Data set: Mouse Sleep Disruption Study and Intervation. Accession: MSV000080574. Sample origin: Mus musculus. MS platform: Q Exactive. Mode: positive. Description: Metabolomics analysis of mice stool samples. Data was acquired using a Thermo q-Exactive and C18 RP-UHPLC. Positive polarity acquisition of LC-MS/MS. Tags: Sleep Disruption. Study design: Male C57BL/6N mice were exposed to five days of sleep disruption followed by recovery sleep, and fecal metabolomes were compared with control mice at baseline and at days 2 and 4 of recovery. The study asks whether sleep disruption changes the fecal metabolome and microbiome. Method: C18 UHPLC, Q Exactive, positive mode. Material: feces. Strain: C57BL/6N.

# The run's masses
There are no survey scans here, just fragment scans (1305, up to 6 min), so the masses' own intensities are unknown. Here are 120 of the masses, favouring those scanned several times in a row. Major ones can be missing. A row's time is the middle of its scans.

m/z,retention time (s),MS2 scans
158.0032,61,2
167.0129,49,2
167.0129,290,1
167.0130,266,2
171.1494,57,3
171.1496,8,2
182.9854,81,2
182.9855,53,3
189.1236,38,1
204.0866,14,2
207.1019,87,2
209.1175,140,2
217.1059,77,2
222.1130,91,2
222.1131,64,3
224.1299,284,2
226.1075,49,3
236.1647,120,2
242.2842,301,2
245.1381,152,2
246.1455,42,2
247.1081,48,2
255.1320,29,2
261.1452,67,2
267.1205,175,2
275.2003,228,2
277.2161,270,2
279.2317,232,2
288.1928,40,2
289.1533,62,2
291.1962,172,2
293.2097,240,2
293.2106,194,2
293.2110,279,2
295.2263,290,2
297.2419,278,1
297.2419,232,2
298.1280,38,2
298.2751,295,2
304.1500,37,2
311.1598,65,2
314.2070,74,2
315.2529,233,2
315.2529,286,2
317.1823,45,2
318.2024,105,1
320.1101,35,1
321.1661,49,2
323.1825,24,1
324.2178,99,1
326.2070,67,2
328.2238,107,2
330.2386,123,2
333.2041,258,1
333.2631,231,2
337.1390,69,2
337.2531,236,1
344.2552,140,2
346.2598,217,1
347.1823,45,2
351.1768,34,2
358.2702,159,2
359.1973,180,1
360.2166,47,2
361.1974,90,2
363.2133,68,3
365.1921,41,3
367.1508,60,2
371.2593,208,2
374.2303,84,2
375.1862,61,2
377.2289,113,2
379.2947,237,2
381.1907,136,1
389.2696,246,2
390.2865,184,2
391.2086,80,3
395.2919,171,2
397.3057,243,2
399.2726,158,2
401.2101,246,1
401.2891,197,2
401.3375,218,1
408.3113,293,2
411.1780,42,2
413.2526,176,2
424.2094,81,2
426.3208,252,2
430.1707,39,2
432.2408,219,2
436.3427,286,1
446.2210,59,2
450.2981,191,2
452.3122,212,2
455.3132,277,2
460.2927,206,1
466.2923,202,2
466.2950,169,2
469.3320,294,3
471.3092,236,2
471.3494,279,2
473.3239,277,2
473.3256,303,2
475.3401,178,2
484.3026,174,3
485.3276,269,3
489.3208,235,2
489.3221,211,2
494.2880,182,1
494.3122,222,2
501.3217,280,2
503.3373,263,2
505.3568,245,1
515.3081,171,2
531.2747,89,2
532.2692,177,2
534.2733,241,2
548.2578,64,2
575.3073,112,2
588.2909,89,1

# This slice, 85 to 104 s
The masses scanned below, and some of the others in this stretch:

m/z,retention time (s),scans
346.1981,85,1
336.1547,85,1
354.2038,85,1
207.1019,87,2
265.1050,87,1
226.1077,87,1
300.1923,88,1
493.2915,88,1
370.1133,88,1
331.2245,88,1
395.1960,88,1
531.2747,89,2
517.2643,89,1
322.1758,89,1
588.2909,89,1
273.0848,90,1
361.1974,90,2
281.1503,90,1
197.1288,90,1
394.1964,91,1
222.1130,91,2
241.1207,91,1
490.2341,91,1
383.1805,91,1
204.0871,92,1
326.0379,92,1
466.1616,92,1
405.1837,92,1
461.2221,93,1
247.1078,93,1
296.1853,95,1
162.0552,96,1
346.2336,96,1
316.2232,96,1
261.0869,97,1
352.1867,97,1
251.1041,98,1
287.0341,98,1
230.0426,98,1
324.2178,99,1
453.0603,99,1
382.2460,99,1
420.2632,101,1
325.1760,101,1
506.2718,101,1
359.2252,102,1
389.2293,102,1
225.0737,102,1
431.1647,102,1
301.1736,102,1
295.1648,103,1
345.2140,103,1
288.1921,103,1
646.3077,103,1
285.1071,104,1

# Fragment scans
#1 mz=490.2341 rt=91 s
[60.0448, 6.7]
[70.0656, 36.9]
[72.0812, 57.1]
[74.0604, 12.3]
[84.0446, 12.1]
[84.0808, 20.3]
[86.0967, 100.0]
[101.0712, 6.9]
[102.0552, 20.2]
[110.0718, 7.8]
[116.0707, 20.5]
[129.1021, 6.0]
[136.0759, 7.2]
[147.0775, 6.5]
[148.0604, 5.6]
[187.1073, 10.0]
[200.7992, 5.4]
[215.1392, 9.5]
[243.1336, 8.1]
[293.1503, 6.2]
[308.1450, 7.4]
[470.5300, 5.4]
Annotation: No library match. Formula: undetermined. Low-mass fragments fit 116.0707 C5H10NO2+, 102.0552 C4H8NO2+, 101.0712 C4H9N2O+, 86.0967 C5H12N+, 84.0808 C5H10N+, 84.0446 C4H6NO+, 74.0604 C3H8NO+, 72.0812 C4H10N+, 70.0656 C4H8N+, 60.0448 C2H6NO+. Often a marker: 86.0967 (leucine or isoleucine immonium), 84.0808 (lysine or pipecolate immonium), 70.0656 (proline immonium); isomers are possible.

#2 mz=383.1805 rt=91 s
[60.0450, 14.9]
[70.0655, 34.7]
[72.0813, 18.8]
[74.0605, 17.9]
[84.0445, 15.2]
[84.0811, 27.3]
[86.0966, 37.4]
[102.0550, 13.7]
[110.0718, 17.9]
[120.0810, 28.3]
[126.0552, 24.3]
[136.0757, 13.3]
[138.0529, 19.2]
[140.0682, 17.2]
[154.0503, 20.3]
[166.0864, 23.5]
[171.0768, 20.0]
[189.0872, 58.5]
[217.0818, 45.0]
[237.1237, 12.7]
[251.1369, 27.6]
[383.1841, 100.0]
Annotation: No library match. Formula candidates: C18H27N2O7+ 0.11. Precursor loses C5H8O4 to 251.1369, C6H10O4 to 237.1237. Low-mass fragments fit 120.0810 C8H10N+, 102.0550 C4H8NO2+, 86.0966 C5H12N+, 84.0811 C5H10N+, 84.0445 C4H6NO+, 74.0605 C3H8NO+, 72.0813 C4H10N+, 70.0655 C4H8N+, 60.0450 C2H6NO+. Often a marker: 120.0810 (phenylalanine immonium), 86.0966 (leucine or isoleucine immonium), 84.0811 (lysine or pipecolate immonium); isomers are possible.

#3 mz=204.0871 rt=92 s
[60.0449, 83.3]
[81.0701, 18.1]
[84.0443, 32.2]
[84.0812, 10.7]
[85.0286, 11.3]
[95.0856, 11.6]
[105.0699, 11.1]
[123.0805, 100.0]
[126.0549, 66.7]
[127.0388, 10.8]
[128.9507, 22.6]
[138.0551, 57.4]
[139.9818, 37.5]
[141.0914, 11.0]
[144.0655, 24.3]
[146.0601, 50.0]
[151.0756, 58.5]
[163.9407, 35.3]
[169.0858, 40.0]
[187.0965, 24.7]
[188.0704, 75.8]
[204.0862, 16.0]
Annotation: Composition C8H14NO5+; not identified further.

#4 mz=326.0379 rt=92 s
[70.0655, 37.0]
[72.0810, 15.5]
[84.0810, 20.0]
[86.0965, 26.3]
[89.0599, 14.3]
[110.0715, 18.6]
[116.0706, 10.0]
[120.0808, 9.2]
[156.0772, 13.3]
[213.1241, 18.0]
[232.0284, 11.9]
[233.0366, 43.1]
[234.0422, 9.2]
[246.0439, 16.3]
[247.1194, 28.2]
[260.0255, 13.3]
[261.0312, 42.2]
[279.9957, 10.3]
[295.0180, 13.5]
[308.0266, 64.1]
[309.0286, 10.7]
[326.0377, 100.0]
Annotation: Likely Urothion, CSc1c(C(O)CO)sc2nc3nc(N)[nH]c(=O)c3nc12 (C11H11N5O3S2, [M+H]+). (p = 0.75). Likely class: Pteridines and derivatives.
Peaks:
70.0655 C4H8N+
110.0715 C5H8N3+
120.0808 C8H10N+
232.0284 C9H6N5OS+ loss of C2H6O2S
246.0439 C10H8N5OS+ loss of CH4O2S
260.0255 C10H6N5O2S+
261.0312 C10H7N5O2S+•
279.9957 C9H6N5O2S2+ loss of C2H6O
295.0180 C10H9N5O2S2+•
308.0266 C11H10N5O2S2+ loss of H2O
326.0377 C11H12N5O3S2+ precursor
Structure candidates for C11H11N5O3S2 [M+H]+, most likely first:
75% Urothion, CSc1c(C(O)CO)sc2nc3nc(N)[nH]c(=O)c3nc12
25% none of these

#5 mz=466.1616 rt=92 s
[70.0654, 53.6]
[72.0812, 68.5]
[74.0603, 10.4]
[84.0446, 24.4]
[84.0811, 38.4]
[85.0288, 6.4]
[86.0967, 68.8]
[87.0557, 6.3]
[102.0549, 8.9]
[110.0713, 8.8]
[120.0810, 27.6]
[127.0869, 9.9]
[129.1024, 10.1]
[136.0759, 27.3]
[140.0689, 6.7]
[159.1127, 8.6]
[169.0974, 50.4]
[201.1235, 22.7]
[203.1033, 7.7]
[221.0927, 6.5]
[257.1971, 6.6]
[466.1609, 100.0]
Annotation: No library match. Formula candidates: C24H24N3O7+ 0.18. Low-mass fragments fit 120.0810 C8H10N+, 102.0549 C4H8NO2+, 87.0557 C3H7N2O+, 86.0967 C5H12N+, 85.0288 C4H5O2+, 84.0811 C5H10N+, 84.0446 C4H6NO+, 74.0603 C3H8NO+, 72.0812 C4H10N+, 70.0654 C4H8N+. Often a marker: 120.0810 (phenylalanine immonium), 86.0967 (leucine or isoleucine immonium), 84.0811 (lysine or pipecolate immonium); isomers are possible.

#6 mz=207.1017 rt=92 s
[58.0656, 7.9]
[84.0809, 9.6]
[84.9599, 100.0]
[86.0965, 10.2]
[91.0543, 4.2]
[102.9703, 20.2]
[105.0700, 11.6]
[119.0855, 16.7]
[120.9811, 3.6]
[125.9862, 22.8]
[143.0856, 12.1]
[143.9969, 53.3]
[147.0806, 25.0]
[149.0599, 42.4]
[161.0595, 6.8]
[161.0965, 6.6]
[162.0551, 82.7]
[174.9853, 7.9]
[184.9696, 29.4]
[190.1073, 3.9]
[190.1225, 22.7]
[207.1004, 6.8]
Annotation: Probably not a sample metabolite as such: calcium adduct ion, CaC6H19N2O3+. (p = 0.64)

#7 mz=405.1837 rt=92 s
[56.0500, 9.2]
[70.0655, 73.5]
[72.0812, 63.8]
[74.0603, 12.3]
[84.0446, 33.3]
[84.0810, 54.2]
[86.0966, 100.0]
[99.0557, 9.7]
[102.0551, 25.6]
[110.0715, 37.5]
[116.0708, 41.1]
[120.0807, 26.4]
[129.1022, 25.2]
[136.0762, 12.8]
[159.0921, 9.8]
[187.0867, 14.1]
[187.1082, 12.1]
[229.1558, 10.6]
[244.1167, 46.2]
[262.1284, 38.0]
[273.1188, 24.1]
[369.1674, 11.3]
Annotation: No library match. Formula: undetermined. Low-mass fragments fit 120.0807 C8H10N+, 116.0708 C5H10NO2+, 102.0551 C4H8NO2+, 99.0557 C4H7N2O+, 86.0966 C5H12N+, 84.0810 C5H10N+, 84.0446 C4H6NO+, 74.0603 C3H8NO+, 72.0812 C4H10N+, 70.0655 C4H8N+, 56.0500 C3H6N+. Often a marker: 120.0807 (phenylalanine immonium), 86.0966 (leucine or isoleucine immonium), 84.0810 (lysine or pipecolate immonium); isomers are possible.

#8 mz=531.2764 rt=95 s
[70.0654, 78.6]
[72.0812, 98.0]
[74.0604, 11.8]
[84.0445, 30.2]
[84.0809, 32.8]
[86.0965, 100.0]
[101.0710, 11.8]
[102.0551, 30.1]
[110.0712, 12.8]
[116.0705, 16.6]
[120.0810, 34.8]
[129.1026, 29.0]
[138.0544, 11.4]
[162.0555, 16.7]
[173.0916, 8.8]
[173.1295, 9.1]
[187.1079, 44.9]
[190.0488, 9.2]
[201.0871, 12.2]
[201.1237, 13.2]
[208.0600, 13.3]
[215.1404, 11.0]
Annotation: C22H39N6O9+; most likely C22H38N6O9 as [M+H]+. No structure assigned. (p = 0.86). Likely class: Polypeptides. A better scan would help confirm this.
Peaks:
70.0654 C4H8N+
72.0812 C4H10N+
74.0604 C3H8NO+
84.0445 C4H6NO+
84.0809 C5H10N+
86.0965 C5H12N+
101.0710 C4H9N2O+
102.0551 C4H8NO2+
110.0712 C5H8N3+
116.0705 C5H10NO2+
120.0810 C8H10N+
129.1026 C6H13N2O+
138.0544 C7H8NO2+
162.0555 C9H8NO2+
173.0916 C7H13N2O3+
173.1295 C8H17N2O2+
187.1079 C8H15N2O3+
201.0871 C8H13N2O4+
201.1237 C9H17N2O3+
208.0600 C10H10NO4+
215.1404 C10H19N2O3+

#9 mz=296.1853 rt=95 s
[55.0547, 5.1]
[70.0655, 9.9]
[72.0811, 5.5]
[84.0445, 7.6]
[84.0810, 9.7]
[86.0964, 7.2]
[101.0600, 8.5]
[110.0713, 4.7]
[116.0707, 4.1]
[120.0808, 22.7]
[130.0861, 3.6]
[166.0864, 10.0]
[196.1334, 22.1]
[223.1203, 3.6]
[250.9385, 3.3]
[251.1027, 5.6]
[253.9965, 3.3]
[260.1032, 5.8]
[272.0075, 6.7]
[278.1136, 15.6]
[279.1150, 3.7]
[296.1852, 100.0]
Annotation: Best ion formula, uncertain: C16H26NO4+. (p = 0.69).
Peaks:
55.0547 C4H7+
70.0655 C4H8N+
72.0811 C4H10N+
84.0445 C4H6NO+
84.0810 C5H10N+
86.0964 C5H12N+
101.0600 C5H9O2+
116.0707 C5H10NO2+
120.0808 C8H10N+
130.0861 C6H12NO2+
166.0864 C9H12NO2+
196.1334 C11H18NO2+
223.1203 C12H17NO3+•
296.1852 C16H26NO4+ precursor

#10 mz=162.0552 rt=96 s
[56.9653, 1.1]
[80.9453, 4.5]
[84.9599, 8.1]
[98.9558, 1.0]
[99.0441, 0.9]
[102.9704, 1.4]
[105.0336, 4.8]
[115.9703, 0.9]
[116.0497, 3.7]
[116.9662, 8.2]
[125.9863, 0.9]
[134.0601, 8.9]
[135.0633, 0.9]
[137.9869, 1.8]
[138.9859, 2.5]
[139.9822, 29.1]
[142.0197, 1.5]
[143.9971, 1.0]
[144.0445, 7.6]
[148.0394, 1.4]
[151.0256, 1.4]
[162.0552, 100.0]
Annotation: C9H8NO2+; most likely C9H7NO2 as [M+H]+. No structure assigned.

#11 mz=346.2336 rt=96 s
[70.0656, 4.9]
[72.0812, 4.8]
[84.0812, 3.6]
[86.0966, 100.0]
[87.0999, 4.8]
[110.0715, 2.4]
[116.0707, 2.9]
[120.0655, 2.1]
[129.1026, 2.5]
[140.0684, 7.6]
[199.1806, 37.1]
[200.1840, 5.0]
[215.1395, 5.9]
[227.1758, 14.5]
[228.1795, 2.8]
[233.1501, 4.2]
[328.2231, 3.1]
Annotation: Tentatively Leu-Leu-Thr, CC(C)CC(N)C(=O)NC(CC(C)C)C(=O)NC(C(=O)O)C(C)O or a related isomer (C16H31N3O5, [M+H]+). (p = 0.51). Likely class: Polypeptides.
Peaks:
70.0656 C4H8N+
72.0812 C4H10N+
86.0966 C5H12N+
199.1806 C11H23N2O+
215.1395 C10H19N2O3+
227.1758 C12H23N2O2+
233.1501 C10H21N2O4+

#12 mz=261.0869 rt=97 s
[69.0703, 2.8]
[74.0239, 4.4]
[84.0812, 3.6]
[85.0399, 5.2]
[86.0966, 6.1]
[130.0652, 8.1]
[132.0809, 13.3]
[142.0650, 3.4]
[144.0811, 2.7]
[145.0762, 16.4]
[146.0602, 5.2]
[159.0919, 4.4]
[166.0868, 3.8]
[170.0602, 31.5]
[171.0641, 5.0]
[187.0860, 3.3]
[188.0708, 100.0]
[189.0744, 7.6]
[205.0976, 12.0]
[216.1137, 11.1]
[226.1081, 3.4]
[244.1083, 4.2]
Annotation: Tentatively O=C(O)C1Cc2c([nH]c3ccccc23)C(C(=O)O)N1 (C13H12N2O4, [M+H]+). (p = 0.68).
Peaks:
74.0239 C2H4NO2+
85.0399 C3H5N2O+
130.0652 C9H8N+
132.0809 C9H10N+
145.0762 C9H9N2+
146.0602 C9H8NO+
159.0919 C10H11N2+
170.0602 C11H8NO+ loss of C2H5NO3
188.0708 C11H10NO2+ loss of C2H3NO2
205.0976 C11H13N2O2+ loss of C2O2
Structure candidates for C13H12N2O4 [M+H]+, most likely first:
68% O=C(O)C1Cc2c([nH]c3ccccc23)C(C(=O)O)N1
32% none of these

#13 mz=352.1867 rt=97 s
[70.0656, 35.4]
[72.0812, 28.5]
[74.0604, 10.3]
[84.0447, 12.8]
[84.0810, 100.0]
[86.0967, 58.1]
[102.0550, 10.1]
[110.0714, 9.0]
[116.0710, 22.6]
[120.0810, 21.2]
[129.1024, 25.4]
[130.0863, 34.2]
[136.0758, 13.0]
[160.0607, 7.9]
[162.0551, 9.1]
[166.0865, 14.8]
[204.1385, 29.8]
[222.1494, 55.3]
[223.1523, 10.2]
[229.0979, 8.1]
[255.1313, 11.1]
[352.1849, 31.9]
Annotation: C17H26N3O5+; most likely C17H25N3O5 as [M+H]+. No structure assigned. A better scan would help confirm this. (p = 0.78).
Peaks:
70.0656 C4H8N+
72.0812 C4H10N+
74.0604 C3H8NO+
84.0447 C4H6NO+
84.0810 C5H10N+
86.0967 C5H12N+
102.0550 C4H8NO2+
110.0714 C5H8N3+
116.0710 C5H10NO2+
120.0810 C8H10N+
129.1024 C6H13N2O+
130.0863 C6H12NO2+
136.0758 C8H10NO+
160.0607 C6H10NO4+
162.0551 C9H8NO2+
166.0865 C9H12NO2+
204.1385 C13H18NO+
222.1494 C13H20NO2+
352.1849 C17H26N3O5+ precursor
Structure candidates for C17H25N3O5 [M+H]+, most likely first:
5% Gly-Leu-Tyr, CC(C)CC(NC(=O)CN)C(=O)NC(Cc1ccc(O)cc1)C(=O)O
4% Gly-Ile-Tyr, CCC(C)C(NC(=O)CN)C(=O)NC(Cc1ccc(O)cc1)C(=O)O
4% Ile-Gly-Tyr, CCC(C)C(N)C(=O)NCC(=O)NC(Cc1ccc(O)cc1)C(=O)O
4% Leu-Gly-Tyr, CC(C)CC(N)C(=O)NCC(=O)NC(Cc1ccc(O)cc1)C(=O)O
83% none of these

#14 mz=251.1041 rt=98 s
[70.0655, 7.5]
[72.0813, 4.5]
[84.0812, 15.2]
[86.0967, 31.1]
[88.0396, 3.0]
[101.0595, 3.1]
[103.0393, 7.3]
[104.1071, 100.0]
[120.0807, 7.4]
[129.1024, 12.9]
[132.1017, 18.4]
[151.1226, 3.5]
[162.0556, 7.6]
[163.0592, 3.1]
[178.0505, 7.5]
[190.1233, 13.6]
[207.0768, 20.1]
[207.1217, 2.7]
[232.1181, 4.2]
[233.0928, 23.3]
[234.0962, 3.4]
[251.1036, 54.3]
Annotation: C12H15N2O4+; most likely C12H14N2O4 as [M+H]+. No structure assigned.

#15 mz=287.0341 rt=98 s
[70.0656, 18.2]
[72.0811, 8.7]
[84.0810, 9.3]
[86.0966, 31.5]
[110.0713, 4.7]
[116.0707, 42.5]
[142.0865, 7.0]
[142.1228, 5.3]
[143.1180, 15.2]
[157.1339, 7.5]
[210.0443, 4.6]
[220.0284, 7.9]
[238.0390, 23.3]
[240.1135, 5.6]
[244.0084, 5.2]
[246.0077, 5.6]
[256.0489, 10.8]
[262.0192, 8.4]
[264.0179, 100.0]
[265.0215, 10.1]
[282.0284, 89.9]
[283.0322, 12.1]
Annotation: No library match. Formula: undetermined. Low-mass fragments fit 86.0966 C5H12N+, 84.0810 C5H10N+, 72.0811 C4H10N+, 70.0656 C4H8N+. Often a marker: 86.0966 (leucine or isoleucine immonium), 70.0656 (proline immonium); isomers are possible.

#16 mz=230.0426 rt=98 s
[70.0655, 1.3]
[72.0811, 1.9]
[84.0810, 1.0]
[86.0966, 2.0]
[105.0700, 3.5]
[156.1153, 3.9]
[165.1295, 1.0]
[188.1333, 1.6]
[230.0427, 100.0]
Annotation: Best ion formula, uncertain: C10H9NNaO4+. Another ion of the same compound would help confirm this.

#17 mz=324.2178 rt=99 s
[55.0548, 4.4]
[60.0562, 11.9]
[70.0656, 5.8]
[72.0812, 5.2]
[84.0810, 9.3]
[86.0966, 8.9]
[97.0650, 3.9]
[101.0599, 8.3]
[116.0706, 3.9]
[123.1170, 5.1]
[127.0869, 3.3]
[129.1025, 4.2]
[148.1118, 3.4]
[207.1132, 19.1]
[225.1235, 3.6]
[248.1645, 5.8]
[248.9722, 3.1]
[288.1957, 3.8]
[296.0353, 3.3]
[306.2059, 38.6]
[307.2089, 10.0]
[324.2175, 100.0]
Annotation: C18H30NO4+; most likely C18H29NO4 as [M+H]+. No structure assigned. (p = 0.72).
Peaks:
55.0548 C4H7+
70.0656 C4H8N+
72.0812 C4H10N+
84.0810 C5H10N+
86.0966 C5H12N+
97.0650 C6H9O+
101.0599 C5H9O2+
116.0706 C5H10NO2+
123.1170 C9H15+
148.1118 C10H14N+
248.1645 C15H22NO2+ loss of C3H8O2
288.1957 C18H26NO2+ loss of 2 H2O
306.2059 C18H28NO3+ loss of H2O
324.2175 C18H30NO4+ precursor

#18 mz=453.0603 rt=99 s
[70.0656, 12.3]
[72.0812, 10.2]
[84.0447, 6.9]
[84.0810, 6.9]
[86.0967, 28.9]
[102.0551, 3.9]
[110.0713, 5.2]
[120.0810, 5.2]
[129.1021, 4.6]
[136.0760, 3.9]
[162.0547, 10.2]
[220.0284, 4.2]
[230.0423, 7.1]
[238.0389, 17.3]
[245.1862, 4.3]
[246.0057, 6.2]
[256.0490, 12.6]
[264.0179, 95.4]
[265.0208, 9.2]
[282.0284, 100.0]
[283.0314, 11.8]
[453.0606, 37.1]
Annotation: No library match. Formula candidates: C18H17N2O10S+ 0.14. Low-mass fragments fit 120.0810 C8H10N+, 86.0967 C5H12N+, 84.0810 C5H10N+, 84.0447 C4H6NO+, 72.0812 C4H10N+, 70.0656 C4H8N+. Often a marker: 86.0967 (leucine or isoleucine immonium); isomers are possible.

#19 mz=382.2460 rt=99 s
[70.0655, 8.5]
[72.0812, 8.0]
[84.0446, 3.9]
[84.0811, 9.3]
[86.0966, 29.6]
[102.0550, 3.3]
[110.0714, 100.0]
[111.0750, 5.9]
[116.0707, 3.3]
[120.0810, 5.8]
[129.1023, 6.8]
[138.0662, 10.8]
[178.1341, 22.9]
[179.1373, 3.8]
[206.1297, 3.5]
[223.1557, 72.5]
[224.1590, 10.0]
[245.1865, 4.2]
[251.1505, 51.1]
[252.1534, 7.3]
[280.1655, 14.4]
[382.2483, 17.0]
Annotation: Tentatively CCC(C)C(NC(=O)C(Cc1cnc[nH]1)NC(=O)C(N)CC(C)C)C(=O)O or a related isomer (C18H31N5O4, [M+H]+). (p = 0.52). Likely class: Polypeptides.
Peaks:
70.0655 C4H8N+
72.0812 C4H10N+
84.0811 C5H10N+
86.0966 C5H12N+
110.0714 C5H8N3+
120.0810 C8H10N+
129.1023 C6H13N2O+
138.0662 C6H8N3O+
178.1341 C10H16N3+
223.1557 C11H19N4O+
245.1865 C12H25N2O3+
251.1505 C12H19N4O2+
280.1655 C14H22N3O3+
382.2483 C18H32N5O4+ precursor

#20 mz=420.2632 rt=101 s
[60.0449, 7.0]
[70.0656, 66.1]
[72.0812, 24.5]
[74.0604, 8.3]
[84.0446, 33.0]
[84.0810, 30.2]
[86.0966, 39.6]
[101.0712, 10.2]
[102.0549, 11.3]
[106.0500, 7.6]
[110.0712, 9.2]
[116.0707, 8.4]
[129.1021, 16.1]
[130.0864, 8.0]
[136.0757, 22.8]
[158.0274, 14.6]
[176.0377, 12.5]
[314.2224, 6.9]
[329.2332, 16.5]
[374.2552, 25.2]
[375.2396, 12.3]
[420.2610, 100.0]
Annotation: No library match. Formula: undetermined. Low-mass fragments fit 116.0707 C5H10NO2+, 106.0500 C3H8NO3+, 102.0549 C4H8NO2+, 101.0712 C4H9N2O+, 86.0966 C5H12N+, 84.0810 C5H10N+, 84.0446 C4H6NO+, 74.0604 C3H8NO+, 72.0812 C4H10N+, 70.0656 C4H8N+, 60.0449 C2H6NO+. Often a marker: 86.0966 (leucine or isoleucine immonium), 84.0810 (lysine or pipecolate immonium), 84.0446 (glutamate or glutamine fragment); isomers are possible.

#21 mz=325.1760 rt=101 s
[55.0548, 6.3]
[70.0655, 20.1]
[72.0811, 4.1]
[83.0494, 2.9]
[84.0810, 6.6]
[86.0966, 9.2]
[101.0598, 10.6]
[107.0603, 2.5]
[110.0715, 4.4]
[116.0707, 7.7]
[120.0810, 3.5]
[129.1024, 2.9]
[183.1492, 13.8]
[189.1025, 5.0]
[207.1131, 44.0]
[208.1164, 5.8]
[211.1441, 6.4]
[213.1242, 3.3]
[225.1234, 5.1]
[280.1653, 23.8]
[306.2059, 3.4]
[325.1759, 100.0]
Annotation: Composition C16H25N2O5+; not identified further. A better scan would help confirm this. (p = 0.92).
Peaks:
55.0548 C4H7+
70.0655 C4H8N+
72.0811 C4H10N+
83.0494 C5H7O+
84.0810 C5H10N+
86.0966 C5H12N+
101.0598 C5H9O2+
107.0603 C6H7N2+
116.0707 C5H10NO2+
120.0810 C8H10N+
129.1024 C6H13N2O+
183.1492 C10H19N2O+
189.1025 C11H13N2O+
207.1131 C11H15N2O2+
211.1441 C11H19N2O2+
213.1242 C10H17N2O3+
225.1234 C11H17N2O3+
325.1759 C16H25N2O5+ precursor

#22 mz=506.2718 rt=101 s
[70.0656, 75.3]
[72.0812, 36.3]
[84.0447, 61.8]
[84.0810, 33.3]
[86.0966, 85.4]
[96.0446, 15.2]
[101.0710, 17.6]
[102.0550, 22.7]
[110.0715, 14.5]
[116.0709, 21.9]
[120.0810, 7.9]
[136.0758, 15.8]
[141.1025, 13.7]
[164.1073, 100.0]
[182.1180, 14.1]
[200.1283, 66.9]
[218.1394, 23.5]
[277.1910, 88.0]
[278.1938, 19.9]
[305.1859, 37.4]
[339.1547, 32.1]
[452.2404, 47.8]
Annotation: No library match. Formula: undetermined. Precursor loses 3 H2O to 452.2404. Low-mass fragments fit 120.0810 C8H10N+, 116.0709 C5H10NO2+, 102.0550 C4H8NO2+, 101.0710 C4H9N2O+, 86.0966 C5H12N+, 84.0810 C5H10N+, 84.0447 C4H6NO+, 72.0812 C4H10N+, 70.0656 C4H8N+. Often a marker: 86.0966 (leucine or isoleucine immonium), 84.0810 (lysine or pipecolate immonium), 84.0447 (glutamate or glutamine fragment); isomers are possible.

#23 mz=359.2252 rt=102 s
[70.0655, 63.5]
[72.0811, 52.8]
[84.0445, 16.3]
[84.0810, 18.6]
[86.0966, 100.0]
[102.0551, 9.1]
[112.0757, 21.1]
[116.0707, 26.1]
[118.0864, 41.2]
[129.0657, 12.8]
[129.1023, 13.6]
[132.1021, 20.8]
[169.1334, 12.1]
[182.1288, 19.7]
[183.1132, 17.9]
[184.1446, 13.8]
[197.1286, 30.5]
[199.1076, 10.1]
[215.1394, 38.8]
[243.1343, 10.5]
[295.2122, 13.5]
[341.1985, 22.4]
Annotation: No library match. Formula: undetermined. Low-mass fragments fit 129.0657 C5H9N2O2+, 118.0864 C5H12NO2+, 116.0707 C5H10NO2+, 102.0551 C4H8NO2+, 86.0966 C5H12N+, 84.0810 C5H10N+, 84.0445 C4H6NO+, 72.0811 C4H10N+, 70.0655 C4H8N+. Often a marker: 86.0966 (leucine or isoleucine immonium), 84.0810 (lysine or pipecolate immonium), 84.0445 (glutamate or glutamine fragment); isomers are possible.

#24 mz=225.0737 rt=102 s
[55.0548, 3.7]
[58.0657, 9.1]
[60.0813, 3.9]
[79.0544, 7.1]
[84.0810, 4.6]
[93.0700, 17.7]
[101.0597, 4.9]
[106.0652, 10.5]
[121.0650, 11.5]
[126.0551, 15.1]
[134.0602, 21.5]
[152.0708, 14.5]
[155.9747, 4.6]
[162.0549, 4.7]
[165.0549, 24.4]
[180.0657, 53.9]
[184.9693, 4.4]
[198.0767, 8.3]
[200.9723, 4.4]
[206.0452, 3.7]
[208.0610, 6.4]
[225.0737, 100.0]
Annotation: Best ion formula, uncertain: C9H14NaO5+. Another ion of the same compound would help confirm this.

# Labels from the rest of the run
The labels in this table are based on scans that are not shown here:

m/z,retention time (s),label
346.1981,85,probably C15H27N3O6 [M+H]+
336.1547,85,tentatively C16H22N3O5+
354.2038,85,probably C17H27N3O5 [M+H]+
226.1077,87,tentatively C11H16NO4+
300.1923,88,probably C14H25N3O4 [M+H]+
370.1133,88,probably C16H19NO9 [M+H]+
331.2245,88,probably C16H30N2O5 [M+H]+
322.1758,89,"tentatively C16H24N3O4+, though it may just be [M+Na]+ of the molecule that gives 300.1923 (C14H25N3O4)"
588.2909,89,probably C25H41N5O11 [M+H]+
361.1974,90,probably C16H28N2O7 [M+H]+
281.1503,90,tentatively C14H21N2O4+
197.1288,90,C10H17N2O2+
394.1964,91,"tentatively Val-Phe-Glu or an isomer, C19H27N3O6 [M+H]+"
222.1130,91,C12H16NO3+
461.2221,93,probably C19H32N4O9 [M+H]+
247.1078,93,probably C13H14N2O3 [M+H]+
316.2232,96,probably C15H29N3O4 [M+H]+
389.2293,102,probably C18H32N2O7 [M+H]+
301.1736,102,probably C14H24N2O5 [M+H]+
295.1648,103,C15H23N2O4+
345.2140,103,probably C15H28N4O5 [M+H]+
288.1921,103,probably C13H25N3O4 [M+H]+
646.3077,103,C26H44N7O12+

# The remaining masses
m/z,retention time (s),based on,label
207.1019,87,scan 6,probably a calcium adduct ion
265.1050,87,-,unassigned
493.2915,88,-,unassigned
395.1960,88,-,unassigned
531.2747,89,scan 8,probably C22H38N6O9 [M+H]+
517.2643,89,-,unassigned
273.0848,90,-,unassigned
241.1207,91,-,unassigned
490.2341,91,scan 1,unassigned
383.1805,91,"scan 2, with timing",probably [M+Na]+ of the molecule that gives 361.1974 (C16H28N2O7)
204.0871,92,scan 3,probably C8H14NO5+
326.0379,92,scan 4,"likely Urothion, C11H11N5O3S2 [M+H]+"
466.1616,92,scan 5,unassigned
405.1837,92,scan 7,unassigned
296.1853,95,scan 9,tentatively C16H26NO4+
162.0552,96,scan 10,probably C9H7NO2 [M+H]+
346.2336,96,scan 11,"tentatively Leu-Leu-Thr or an isomer, C16H31N3O5 [M+H]+"
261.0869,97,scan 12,"tentatively O=C(O)C1Cc2c([nH]c3ccccc23)C(C(=O)O)N1, C13H12N2O4 [M+H]+"
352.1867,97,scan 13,probably C17H25N3O5 [M+H]+
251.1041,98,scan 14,probably C12H14N2O4 [M+H]+
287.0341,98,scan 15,unassigned
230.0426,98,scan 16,tentatively C10H9NNaO4+
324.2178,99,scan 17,probably C18H29NO4 [M+H]+
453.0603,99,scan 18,unassigned
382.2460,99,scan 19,"tentatively CCC(C)C(NC(=O)C(Cc1cnc[nH]1)NC(=O)C(N)CC(C)C)C(=O)O or an isomer, C18H31N5O4 [M+H]+"
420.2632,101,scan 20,unassigned
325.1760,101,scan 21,probably C16H25N2O5+
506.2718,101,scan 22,unassigned
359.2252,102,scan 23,unassigned
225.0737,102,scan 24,tentatively C9H14NaO5+
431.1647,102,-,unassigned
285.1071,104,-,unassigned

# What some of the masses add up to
- At 90 s, 2 masses probably come from one molecule, C16H28N2O7: 361.1974 [M+H]+ and 383.1805 [M+Na]+.